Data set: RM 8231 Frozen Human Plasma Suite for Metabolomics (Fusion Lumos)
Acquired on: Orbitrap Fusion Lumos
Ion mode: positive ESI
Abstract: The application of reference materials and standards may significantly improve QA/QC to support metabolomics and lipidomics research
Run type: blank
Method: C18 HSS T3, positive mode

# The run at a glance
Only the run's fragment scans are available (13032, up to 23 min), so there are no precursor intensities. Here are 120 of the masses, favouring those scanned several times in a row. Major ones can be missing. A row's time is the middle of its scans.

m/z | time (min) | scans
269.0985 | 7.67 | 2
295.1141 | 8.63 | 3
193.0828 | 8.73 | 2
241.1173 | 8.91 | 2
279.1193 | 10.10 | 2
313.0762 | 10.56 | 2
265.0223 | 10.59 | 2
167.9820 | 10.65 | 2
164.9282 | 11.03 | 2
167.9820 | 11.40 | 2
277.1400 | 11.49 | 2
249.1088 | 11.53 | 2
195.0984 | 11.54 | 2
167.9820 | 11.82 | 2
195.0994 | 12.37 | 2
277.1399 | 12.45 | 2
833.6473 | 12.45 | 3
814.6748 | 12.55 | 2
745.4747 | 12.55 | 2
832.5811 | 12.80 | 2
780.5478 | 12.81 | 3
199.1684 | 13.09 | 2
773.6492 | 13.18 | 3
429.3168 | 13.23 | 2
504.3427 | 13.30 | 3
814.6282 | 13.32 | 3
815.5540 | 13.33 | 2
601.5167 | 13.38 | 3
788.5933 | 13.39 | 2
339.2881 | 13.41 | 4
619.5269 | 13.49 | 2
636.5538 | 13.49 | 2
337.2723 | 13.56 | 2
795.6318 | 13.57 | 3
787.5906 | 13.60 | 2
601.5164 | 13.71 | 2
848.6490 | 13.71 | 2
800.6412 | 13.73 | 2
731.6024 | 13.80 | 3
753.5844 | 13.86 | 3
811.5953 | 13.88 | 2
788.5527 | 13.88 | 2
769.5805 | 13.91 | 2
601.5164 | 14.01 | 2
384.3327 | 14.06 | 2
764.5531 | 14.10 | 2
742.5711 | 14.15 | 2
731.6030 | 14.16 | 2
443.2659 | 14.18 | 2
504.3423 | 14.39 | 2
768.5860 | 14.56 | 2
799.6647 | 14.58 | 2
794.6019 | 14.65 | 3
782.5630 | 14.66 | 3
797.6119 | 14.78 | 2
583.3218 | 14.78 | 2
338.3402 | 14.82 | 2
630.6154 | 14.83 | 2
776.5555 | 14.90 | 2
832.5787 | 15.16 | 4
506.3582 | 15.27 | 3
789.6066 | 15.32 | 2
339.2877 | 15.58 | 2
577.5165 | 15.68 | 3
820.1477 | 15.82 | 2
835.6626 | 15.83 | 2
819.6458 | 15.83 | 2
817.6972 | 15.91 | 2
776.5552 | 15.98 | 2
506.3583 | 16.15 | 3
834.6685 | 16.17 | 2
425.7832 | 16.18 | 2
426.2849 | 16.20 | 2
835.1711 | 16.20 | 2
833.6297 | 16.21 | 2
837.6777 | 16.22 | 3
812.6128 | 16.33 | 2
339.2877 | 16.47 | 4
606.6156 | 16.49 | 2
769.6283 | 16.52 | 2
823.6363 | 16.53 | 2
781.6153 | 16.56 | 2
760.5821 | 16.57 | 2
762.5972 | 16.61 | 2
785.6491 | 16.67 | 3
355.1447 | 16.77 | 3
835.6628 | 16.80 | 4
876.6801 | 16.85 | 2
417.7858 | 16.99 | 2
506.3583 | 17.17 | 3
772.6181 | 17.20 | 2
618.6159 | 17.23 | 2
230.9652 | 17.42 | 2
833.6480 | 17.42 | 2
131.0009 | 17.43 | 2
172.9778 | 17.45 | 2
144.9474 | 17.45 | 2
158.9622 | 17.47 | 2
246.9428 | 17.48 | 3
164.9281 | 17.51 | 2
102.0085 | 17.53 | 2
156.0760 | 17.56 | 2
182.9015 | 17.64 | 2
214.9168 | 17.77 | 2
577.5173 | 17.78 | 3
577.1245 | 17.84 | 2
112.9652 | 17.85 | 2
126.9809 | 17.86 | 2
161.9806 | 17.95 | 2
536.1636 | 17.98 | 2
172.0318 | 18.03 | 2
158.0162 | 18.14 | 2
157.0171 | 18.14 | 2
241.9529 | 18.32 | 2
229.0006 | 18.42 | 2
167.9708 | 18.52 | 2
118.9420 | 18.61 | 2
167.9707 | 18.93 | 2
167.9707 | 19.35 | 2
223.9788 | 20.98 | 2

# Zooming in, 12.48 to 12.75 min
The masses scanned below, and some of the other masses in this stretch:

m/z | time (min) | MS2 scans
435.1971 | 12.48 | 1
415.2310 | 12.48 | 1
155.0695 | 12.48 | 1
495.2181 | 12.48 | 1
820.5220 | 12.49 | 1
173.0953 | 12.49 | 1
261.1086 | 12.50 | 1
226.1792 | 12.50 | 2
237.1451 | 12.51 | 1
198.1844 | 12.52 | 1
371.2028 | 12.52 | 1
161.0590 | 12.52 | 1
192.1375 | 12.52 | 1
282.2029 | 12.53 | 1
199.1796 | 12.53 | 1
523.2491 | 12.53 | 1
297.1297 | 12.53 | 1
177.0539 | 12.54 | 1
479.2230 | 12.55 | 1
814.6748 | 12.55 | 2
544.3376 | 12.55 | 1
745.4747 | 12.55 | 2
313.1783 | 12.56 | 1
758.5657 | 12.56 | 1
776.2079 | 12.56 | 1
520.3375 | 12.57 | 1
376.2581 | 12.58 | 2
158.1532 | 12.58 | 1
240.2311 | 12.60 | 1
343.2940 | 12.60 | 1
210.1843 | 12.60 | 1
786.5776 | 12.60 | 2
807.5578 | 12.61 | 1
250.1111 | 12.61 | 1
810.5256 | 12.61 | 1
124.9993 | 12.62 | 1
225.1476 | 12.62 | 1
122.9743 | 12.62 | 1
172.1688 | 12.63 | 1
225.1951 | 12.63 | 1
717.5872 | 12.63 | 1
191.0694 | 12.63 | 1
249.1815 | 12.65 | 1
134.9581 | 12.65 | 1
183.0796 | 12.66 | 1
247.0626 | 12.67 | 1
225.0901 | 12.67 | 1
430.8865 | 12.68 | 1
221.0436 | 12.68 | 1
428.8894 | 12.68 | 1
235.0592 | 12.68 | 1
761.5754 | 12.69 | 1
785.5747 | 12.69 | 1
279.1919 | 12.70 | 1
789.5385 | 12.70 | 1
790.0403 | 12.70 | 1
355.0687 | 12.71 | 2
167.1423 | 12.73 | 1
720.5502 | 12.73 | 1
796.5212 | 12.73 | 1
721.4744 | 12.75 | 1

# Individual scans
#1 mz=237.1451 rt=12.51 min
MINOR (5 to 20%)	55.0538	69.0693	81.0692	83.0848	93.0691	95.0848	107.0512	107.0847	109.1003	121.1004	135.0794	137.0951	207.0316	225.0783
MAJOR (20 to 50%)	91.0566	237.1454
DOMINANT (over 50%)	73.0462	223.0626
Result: Reads as siloxane background ion.

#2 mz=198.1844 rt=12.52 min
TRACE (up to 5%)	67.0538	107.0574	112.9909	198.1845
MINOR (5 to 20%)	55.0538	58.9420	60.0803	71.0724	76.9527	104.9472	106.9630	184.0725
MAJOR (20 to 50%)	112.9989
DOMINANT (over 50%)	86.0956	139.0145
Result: The ion is C12H24NO+. This scan alone may not settle the call. Much of the strong signal is not assigned to this ion.

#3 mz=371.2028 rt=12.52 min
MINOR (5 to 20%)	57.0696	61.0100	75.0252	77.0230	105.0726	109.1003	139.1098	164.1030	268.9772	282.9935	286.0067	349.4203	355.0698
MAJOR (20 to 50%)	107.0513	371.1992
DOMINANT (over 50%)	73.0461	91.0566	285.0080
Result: Low-mass fragments fit 109.1003 C8H13+, 77.0230 C2H5O3+, 57.0696 C4H9+.

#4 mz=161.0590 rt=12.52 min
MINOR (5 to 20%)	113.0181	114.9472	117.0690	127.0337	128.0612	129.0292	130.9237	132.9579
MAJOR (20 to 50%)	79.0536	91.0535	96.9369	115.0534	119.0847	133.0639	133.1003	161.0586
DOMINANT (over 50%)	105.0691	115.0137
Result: Best ion formula, uncertain: C10H9O2+.

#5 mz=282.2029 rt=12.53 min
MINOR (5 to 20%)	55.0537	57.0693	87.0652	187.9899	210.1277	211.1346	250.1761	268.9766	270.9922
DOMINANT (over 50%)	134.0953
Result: Mass differences fit CH4O to 250.1761. Low-mass fragments fit 57.0693 C4H9+, 55.0537 C4H7+.

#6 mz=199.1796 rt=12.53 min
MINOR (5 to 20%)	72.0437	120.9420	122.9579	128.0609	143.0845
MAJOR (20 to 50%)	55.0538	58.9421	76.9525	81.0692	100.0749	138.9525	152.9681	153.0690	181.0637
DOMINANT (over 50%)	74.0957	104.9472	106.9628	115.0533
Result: C11H23N2O+; most likely C11H22N2O as [M+H]+. No structure assigned. Much of the strong signal is not assigned to this ion.

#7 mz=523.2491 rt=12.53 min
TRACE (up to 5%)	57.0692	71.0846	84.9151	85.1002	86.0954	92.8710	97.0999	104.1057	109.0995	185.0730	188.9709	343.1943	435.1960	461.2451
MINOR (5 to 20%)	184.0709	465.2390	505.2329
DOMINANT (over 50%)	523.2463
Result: Low-mass fragments fit 104.1057 C5H14NO+, 97.0999 C7H13+, 86.0954 C5H12N+, 85.1002 C6H13+, 71.0846 C5H11+, 57.0692 C4H9+. Possible markers: 104.1057 (choline).

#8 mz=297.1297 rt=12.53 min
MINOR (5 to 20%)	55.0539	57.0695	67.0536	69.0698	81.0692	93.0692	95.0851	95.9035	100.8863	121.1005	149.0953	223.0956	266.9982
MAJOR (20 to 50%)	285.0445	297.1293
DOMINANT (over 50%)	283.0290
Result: Best ion formula, uncertain: C13H22NaO6+. This spectrum alone may not be enough to confirm it. Much of the strong signal is not assigned to this ion.

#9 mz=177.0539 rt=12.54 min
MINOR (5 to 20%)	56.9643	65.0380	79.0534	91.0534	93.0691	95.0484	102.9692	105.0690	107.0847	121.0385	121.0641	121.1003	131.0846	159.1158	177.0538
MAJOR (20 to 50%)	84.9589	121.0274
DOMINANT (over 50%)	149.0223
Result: C10H9O3+; most likely C10H8O3 as [M+H]+. No structure assigned.
Assigned peaks: 65.0380: C5H5+ | 79.0534: C6H7+ loss of C4H2O3 | 91.0534: C7H7+ loss of C3H2O3 | 93.0691: C7H9+ loss of C3O3 | 95.0484: C6H7O+ loss of C4H2O2 | 105.0690: C8H9+ loss of C2O3 | 121.0274: C7H5O2+ loss of C3H4O | 121.0641: C8H9O+ loss of C2O2 | 149.0223: C8H5O3+ loss of C2H4 | 177.0538: C10H9O3+ (precursor)

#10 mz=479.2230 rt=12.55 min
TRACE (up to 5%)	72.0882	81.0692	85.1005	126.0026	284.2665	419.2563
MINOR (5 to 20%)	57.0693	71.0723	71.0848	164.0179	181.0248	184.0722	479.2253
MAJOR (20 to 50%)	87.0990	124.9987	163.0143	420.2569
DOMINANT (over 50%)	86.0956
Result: Low-mass fragments fit 86.0956 C5H12N+, 71.0848 C5H11+, 57.0693 C4H9+.

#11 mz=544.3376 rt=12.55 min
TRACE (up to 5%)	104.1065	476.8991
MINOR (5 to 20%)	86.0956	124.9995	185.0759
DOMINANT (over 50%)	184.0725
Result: Level 3: LPC 20:4 | C28H50NO7P | [M+H]+.
Assigned peaks: 86.0956: C5H12N+ | 104.1065: C5H14NO+ | 124.9995: C2H6O4P+ | 184.0725: C5H15NO4P+

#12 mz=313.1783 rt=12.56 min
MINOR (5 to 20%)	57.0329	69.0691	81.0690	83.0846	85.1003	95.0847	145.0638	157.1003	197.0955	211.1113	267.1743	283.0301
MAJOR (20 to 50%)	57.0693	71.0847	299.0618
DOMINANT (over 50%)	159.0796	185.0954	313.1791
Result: C20H25O3+; most likely C20H24O3 as [M+H]+. No structure assigned.
Assigned peaks: 57.0329: C3H5O+ | 57.0693: C4H9+ | 69.0691: C5H9+ | 71.0847: C5H11+ | 81.0690: C6H9+ | 83.0846: C6H11+ | 85.1003: C6H13+ | 95.0847: C7H11+ | 145.0638: C10H9O+ | 157.1003: C12H13+ | 159.0796: C11H11O+ | 185.0954: C13H13O+ | 197.0955: C14H13O+ | 313.1791: C20H25O3+ (precursor)

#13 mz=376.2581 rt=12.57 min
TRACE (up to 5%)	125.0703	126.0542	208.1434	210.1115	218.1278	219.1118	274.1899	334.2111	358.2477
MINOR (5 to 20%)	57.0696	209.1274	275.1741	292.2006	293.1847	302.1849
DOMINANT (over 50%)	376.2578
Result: [M+H]+ of C21H33N3O3, probably CC(C)(C)C(=O)Nc1cc(NC(=O)C(C)(C)C)cc(NC(=O)C(C)(C)C)c1.
Possible structures for C21H33N3O3 [M+H]+ (probability): CC(C)(C)C(=O)Nc1cc(NC(=O)C(C)(C)C)cc(NC(=O)C(C)(C)C)c1 (75%) | something else (25%)
Assigned peaks: 57.0696: C4H9+ from *C(C)(C)C | 125.0703: C6H9N2O+ | 126.0542: C6H8NO2+ | 208.1434: C11H18N3O+ | 209.1274: C11H17N2O2+ | 210.1115: C11H16NO3+ | 218.1278: C12H16N3O+ | 219.1118: C12H15N2O2+ | 275.1741: C16H23N2O2+ from *c1cc(NC(=O)C(C)(C)C)cc(NC(=O)C(C)(C)C)c1 | 292.2006: C16H26N3O2+ from *Nc1cc(NC(=O)C(C)(C)C)cc(NC(=O)C(C)(C)C)c1 | 293.1847: C16H25N2O3+ loss of C5H9N | 302.1849: C17H24N3O2+ loss of C4H10O | 334.2111: C18H28N3O3+ loss of C3H6 | 376.2578: C21H34N3O3+ (precursor)

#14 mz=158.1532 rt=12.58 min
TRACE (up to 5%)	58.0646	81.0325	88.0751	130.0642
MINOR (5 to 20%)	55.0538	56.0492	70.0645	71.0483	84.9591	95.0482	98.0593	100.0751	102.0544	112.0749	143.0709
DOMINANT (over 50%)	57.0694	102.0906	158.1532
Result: C9H20NO+; most likely C9H19NO as [M+H]+. No structure assigned.
Assigned peaks: 55.0538: C4H7+ | 56.0492: C3H6N+ | 57.0694: C4H9+ | 58.0646: C3H8N+ | 70.0645: C4H8N+ loss of C5H12O | 71.0483: C4H7O+ loss of C5H13N | 88.0751: C4H10NO+ loss of C5H10 | 100.0751: C5H10NO+ loss of C4H10 | 102.0906: C5H12NO+ loss of C4H8 | 158.1532: C9H20NO+ (precursor)

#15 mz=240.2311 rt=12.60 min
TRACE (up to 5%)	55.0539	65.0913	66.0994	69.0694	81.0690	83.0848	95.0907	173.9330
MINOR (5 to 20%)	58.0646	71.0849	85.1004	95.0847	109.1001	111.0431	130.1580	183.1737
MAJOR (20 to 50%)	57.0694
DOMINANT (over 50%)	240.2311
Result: The ion is C15H30NO+. Possibly formed in the source.
Assigned peaks: 55.0539: C4H7+ | 57.0694: C4H9+ | 58.0646: C3H8N+ | 69.0694: C5H9+ | 71.0849: C5H11+ | 81.0690: C6H9+ | 83.0848: C6H11+ | 85.1004: C6H13+ | 95.0847: C7H11+ | 109.1001: C8H13+ | 130.1580: C8H20N+ | 183.1737: C12H23O+ loss of C3H7N | 240.2311: C15H30NO+ (precursor)

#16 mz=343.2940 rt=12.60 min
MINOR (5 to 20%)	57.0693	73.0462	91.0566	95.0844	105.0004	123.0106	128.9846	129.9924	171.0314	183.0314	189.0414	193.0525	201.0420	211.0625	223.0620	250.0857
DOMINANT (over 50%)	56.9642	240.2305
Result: The ion is C19H39N2O3+.

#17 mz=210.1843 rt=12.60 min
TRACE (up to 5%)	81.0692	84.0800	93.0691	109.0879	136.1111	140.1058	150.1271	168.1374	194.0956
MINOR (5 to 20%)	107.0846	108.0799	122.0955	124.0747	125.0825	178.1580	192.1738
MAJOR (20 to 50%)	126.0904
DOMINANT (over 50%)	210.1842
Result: The ion is C13H24NO+.
Assigned peaks: 81.0692: C6H9+ | 84.0800: C5H10N+ | 93.0691: C7H9+ | 107.0846: C8H11+ | 108.0799: C7H10N+ | 122.0955: C8H12N+ loss of C5H12O | 124.0747: C7H10NO+ loss of C6H14 | 126.0904: C7H12NO+ loss of C6H12 | 136.1111: C9H14N+ loss of C4H10O | 140.1058: C8H14NO+ loss of C5H10 | 150.1271: C10H16N+ loss of C3H8O | 168.1374: C10H18NO+ loss of C3H6 | 178.1580: C12H20N+ loss of CH4O | 192.1738: C13H22N+ loss of H2O | 210.1842: C13H24NO+ (precursor)

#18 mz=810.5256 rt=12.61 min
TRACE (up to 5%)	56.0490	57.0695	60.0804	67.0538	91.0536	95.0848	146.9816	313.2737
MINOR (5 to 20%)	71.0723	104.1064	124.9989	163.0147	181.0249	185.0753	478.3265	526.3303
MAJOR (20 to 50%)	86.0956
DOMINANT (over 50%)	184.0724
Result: The ion is C44H77NO10P+.
Possible structures (probability): CCCCCC=CCC1C=CC(=O)C1=CC1OC1CCCC(=O)OC(COC(=O)CCCCCCCCCCCCCCC)COP(=O)(O)OCC[N+](C)(C)C as [M]+ (9%) | CCC=CCC=CC=CC(O)CCCCCCCC(=O)OCC(COP(=O)(O)OCC[N+](C)(C)C)OC(=O)CCCCCCCCc1oc(CCC)c(C)c1C as [M+H]+ (5%) | CCC=CCC=CC=CC(O)CCCCCCCC(=O)OC(COC(=O)CCCCCCCCc1oc(CCC)c(C)c1C)COP(=O)(O)OCC[N+](C)(C)C as [M+H]+ (4%) | CCC=CCC(O)C=CC=CCCCCCCCC(=O)OCC(COP(=O)(O)OCC[N+](C)(C)C)OC(=O)CCCCCCCCc1oc(CCC)c(C)c1C as [M+H]+ (3%) | something else (79%)
Assigned peaks: 60.0804: C3H10N+ | 86.0956: C5H12N+ | 104.1064: C5H14NO+ | 124.9989: C2H6O4P+ | 163.0147: C5H8O4P+ | 181.0249: C5H10O5P+ | 184.0724: C5H15NO4P+ | 478.3265: C24H49NO6P+

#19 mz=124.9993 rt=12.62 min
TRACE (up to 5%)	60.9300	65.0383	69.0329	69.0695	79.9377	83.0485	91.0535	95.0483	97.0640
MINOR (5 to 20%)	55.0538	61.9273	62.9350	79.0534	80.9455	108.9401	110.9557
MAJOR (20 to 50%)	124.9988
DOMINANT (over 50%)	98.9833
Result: No confident match or formula.

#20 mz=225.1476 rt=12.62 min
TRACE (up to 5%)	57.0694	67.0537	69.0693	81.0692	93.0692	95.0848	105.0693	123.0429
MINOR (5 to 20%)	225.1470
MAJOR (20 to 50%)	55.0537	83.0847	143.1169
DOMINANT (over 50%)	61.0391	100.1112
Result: Best ion formula, uncertain: C13H21O3+. This spectrum alone may not be enough to confirm it.

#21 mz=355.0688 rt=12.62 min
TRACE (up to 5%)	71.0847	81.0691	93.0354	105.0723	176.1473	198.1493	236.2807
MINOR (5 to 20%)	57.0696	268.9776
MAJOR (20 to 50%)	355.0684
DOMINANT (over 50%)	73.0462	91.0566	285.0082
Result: Reads as siloxane background ion.

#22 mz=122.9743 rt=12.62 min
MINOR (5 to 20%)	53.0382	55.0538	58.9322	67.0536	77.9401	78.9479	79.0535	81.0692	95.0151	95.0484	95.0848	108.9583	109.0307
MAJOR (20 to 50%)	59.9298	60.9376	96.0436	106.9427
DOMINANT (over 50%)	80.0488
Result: Not annotated.

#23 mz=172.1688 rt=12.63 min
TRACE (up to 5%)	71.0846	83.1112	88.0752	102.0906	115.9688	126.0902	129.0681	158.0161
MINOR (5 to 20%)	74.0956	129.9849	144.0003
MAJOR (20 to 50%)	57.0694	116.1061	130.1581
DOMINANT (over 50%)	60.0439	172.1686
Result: C10H22NO+; most likely C10H21NO as [M+H]+. No structure assigned. Class: Carboxylic acids and derivatives.
Possible structures for C10H21NO [M+H]+ (probability): N,N-Dibutylacetamide, CCCCN(CCCC)C(C)=O (27%) | CCC(C)CCCCNC(C)=O (in silico) (3%) | something else (70%)
Assigned peaks: 57.0694: C4H9+ | 60.0439: C2H6NO+ | 71.0846: C5H11+ | 74.0956: C4H12N+ loss of C6H10O | 88.0752: C4H10NO+ loss of C6H12 | 102.0906: C5H12NO+ loss of C5H10 | 116.1061: C6H14NO+ loss of C4H8 | 130.1581: C8H20N+ loss of C2H2O | 172.1686: C10H22NO+ (precursor)

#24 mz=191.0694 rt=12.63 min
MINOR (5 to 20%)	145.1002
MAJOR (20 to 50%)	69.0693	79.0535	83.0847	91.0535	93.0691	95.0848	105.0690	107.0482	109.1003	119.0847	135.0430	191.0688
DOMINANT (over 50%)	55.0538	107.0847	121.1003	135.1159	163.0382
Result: Best ion formula, uncertain: C11H11O3+.
Assigned peaks: 55.0538: C4H7+ | 79.0535: C6H7+ | 91.0535: C7H7+ | 93.0691: C7H9+ loss of C4H2O3 | 105.0690: C8H9+ loss of C3H2O3 | 107.0482: C7H7O+ loss of C4H4O2 | 107.0847: C8H11+ loss of C3O3 | 119.0847: C9H11+ loss of C2O3 | 135.0430: C8H7O2+ loss of C3H4O | 163.0382: C9H7O3+ loss of C2H4 | 191.0688: C11H11O3+ (precursor)

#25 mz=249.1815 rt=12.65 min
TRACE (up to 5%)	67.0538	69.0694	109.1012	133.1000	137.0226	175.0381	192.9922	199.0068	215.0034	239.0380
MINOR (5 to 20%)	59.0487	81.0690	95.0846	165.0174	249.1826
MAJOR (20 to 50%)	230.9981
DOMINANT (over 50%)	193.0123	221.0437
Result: The ion is C14H26NaO2+. Another ion of the same compound would help confirm this. Much of the strong signal is not assigned to this ion.

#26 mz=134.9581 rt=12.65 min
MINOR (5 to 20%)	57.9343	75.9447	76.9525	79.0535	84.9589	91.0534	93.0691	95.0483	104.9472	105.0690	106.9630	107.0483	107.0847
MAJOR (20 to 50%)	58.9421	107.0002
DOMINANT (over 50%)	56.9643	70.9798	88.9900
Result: Mass differences fit CH2O to 104.9472.

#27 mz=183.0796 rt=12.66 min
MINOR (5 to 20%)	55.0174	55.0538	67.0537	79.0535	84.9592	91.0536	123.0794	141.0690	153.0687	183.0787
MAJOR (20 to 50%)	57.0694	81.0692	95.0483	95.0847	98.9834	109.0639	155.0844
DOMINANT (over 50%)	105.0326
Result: The ion is C13H11O+.
Assigned peaks: 55.0174: C3H3O+ | 67.0537: C5H7+ | 79.0535: C6H7+ | 91.0536: C7H7+ loss of C6H4O | 95.0483: C6H7O+ loss of C7H4 | 105.0326: C7H5O+ loss of C6H6 | 141.0690: C11H9+ loss of C2H2O | 153.0687: C12H9+ loss of CH2O | 155.0844: C12H11+ loss of CO | 183.0787: C13H11O+ (precursor)

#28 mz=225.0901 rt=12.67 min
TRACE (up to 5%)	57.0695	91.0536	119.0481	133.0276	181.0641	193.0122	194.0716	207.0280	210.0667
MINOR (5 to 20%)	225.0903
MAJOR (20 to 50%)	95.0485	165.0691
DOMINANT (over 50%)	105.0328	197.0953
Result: The ion is C15H13O2+.
Assigned peaks: 95.0485: C6H7O+ | 105.0328: C7H5O+ | 165.0691: C13H9+ loss of C2H4O2 | 197.0953: C14H13O+ loss of CO | 225.0903: C15H13O2+ (precursor)

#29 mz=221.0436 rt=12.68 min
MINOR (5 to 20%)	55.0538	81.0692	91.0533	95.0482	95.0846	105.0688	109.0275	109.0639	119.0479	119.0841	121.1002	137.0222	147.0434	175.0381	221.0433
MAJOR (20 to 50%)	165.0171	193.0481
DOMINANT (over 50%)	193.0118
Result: The ion is C11H9O5+.
Assigned peaks: 91.0533: C7H7+ | 105.0688: C8H9+ | 109.0275: C6H5O2+ | 119.0479: C8H7O+ | 137.0222: C7H5O3+ loss of C4H4O2 | 147.0434: C9H7O2+ loss of C2H2O3 | 165.0171: C8H5O4+ loss of C3H4O | 175.0381: C10H7O3+ loss of CH2O2 | 193.0118: C9H5O5+ loss of C2H4 | 193.0481: C10H9O4+ loss of CO | 221.0433: C11H9O5+ (precursor)

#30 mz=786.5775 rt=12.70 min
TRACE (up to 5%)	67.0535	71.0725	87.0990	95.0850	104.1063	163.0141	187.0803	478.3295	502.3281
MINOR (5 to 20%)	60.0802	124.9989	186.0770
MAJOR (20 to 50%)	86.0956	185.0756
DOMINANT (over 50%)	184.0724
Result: Low-mass fragments fit 86.0956 C5H12N+, 60.0802 C3H10N+.

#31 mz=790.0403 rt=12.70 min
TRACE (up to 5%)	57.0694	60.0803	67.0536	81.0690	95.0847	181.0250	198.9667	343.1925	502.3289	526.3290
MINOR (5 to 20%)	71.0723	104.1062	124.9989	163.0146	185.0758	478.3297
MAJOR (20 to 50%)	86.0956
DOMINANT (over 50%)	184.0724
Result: Low-mass fragments fit 104.1062 C5H14NO+, 86.0956 C5H12N+.

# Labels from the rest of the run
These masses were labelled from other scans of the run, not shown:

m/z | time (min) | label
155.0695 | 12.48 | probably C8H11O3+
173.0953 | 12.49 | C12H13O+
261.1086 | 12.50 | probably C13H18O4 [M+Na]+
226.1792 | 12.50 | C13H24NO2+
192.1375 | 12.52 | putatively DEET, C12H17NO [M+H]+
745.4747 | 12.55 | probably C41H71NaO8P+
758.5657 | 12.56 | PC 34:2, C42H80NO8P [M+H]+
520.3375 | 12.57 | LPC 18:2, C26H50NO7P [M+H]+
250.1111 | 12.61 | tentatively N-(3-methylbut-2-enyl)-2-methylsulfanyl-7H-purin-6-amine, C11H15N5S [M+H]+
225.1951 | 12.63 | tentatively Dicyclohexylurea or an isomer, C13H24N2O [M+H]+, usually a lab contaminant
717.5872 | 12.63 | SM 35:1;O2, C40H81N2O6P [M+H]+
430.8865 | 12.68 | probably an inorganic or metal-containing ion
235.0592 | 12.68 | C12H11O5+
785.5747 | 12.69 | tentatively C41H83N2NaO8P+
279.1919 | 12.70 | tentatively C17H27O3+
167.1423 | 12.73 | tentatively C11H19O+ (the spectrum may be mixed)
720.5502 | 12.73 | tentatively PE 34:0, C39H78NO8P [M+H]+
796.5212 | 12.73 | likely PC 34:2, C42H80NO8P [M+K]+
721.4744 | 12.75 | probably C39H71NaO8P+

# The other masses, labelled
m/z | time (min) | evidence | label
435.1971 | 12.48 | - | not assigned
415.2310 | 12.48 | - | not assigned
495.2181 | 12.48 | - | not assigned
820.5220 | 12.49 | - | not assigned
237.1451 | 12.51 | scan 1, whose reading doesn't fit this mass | not assigned
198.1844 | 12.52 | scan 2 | probably C12H24NO+ (the spectrum may be mixed)
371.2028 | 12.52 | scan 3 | not assigned
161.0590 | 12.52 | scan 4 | tentatively C10H9O2+
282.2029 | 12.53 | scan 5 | not assigned
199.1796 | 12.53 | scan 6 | probably C11H22N2O [M+H]+ (the spectrum may be mixed)
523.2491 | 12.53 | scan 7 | not assigned
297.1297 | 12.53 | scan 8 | tentatively C13H22NaO6+ (the spectrum may be mixed)
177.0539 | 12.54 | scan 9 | probably C10H8O3 [M+H]+
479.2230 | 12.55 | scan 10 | not assigned
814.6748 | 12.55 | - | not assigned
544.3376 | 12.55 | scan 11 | LPC 20:4, C28H50NO7P [M+H]+
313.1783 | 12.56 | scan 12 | probably C20H24O3 [M+H]+
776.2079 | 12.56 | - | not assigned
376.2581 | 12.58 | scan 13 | likely CC(C)(C)C(=O)Nc1cc(NC(=O)C(C)(C)C)cc(NC(=O)C(C)(C)C)c1, C21H33N3O3 [M+H]+, usually a lab contaminant
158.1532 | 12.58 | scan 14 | probably C9H19NO [M+H]+
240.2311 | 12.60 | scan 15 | C15H30NO+
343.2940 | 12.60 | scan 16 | probably C19H39N2O3+
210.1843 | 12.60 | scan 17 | C13H24NO+
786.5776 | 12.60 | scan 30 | not assigned
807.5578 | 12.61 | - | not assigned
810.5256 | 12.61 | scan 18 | C44H77NO10P+
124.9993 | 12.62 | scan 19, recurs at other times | not assigned (perhaps background, or a peak's tail)
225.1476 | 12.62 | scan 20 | tentatively C13H21O3+
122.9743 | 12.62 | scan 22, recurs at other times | not assigned (perhaps background, or a peak's tail)
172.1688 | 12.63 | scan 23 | probably C10H21NO [M+H]+
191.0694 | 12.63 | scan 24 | tentatively C11H11O3+
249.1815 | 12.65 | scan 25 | probably C14H26NaO2+ (the spectrum may be mixed)
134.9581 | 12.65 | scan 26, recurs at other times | not assigned (perhaps background, or a peak's tail)
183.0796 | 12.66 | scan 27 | C13H11O+
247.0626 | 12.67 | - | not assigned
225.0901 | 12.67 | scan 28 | C15H13O2+
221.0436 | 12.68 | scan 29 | C11H9O5+
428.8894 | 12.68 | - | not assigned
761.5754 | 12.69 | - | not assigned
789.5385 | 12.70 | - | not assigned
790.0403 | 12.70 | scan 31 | not assigned
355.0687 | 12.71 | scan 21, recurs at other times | probably a siloxane background ion (perhaps background, or a peak's tail)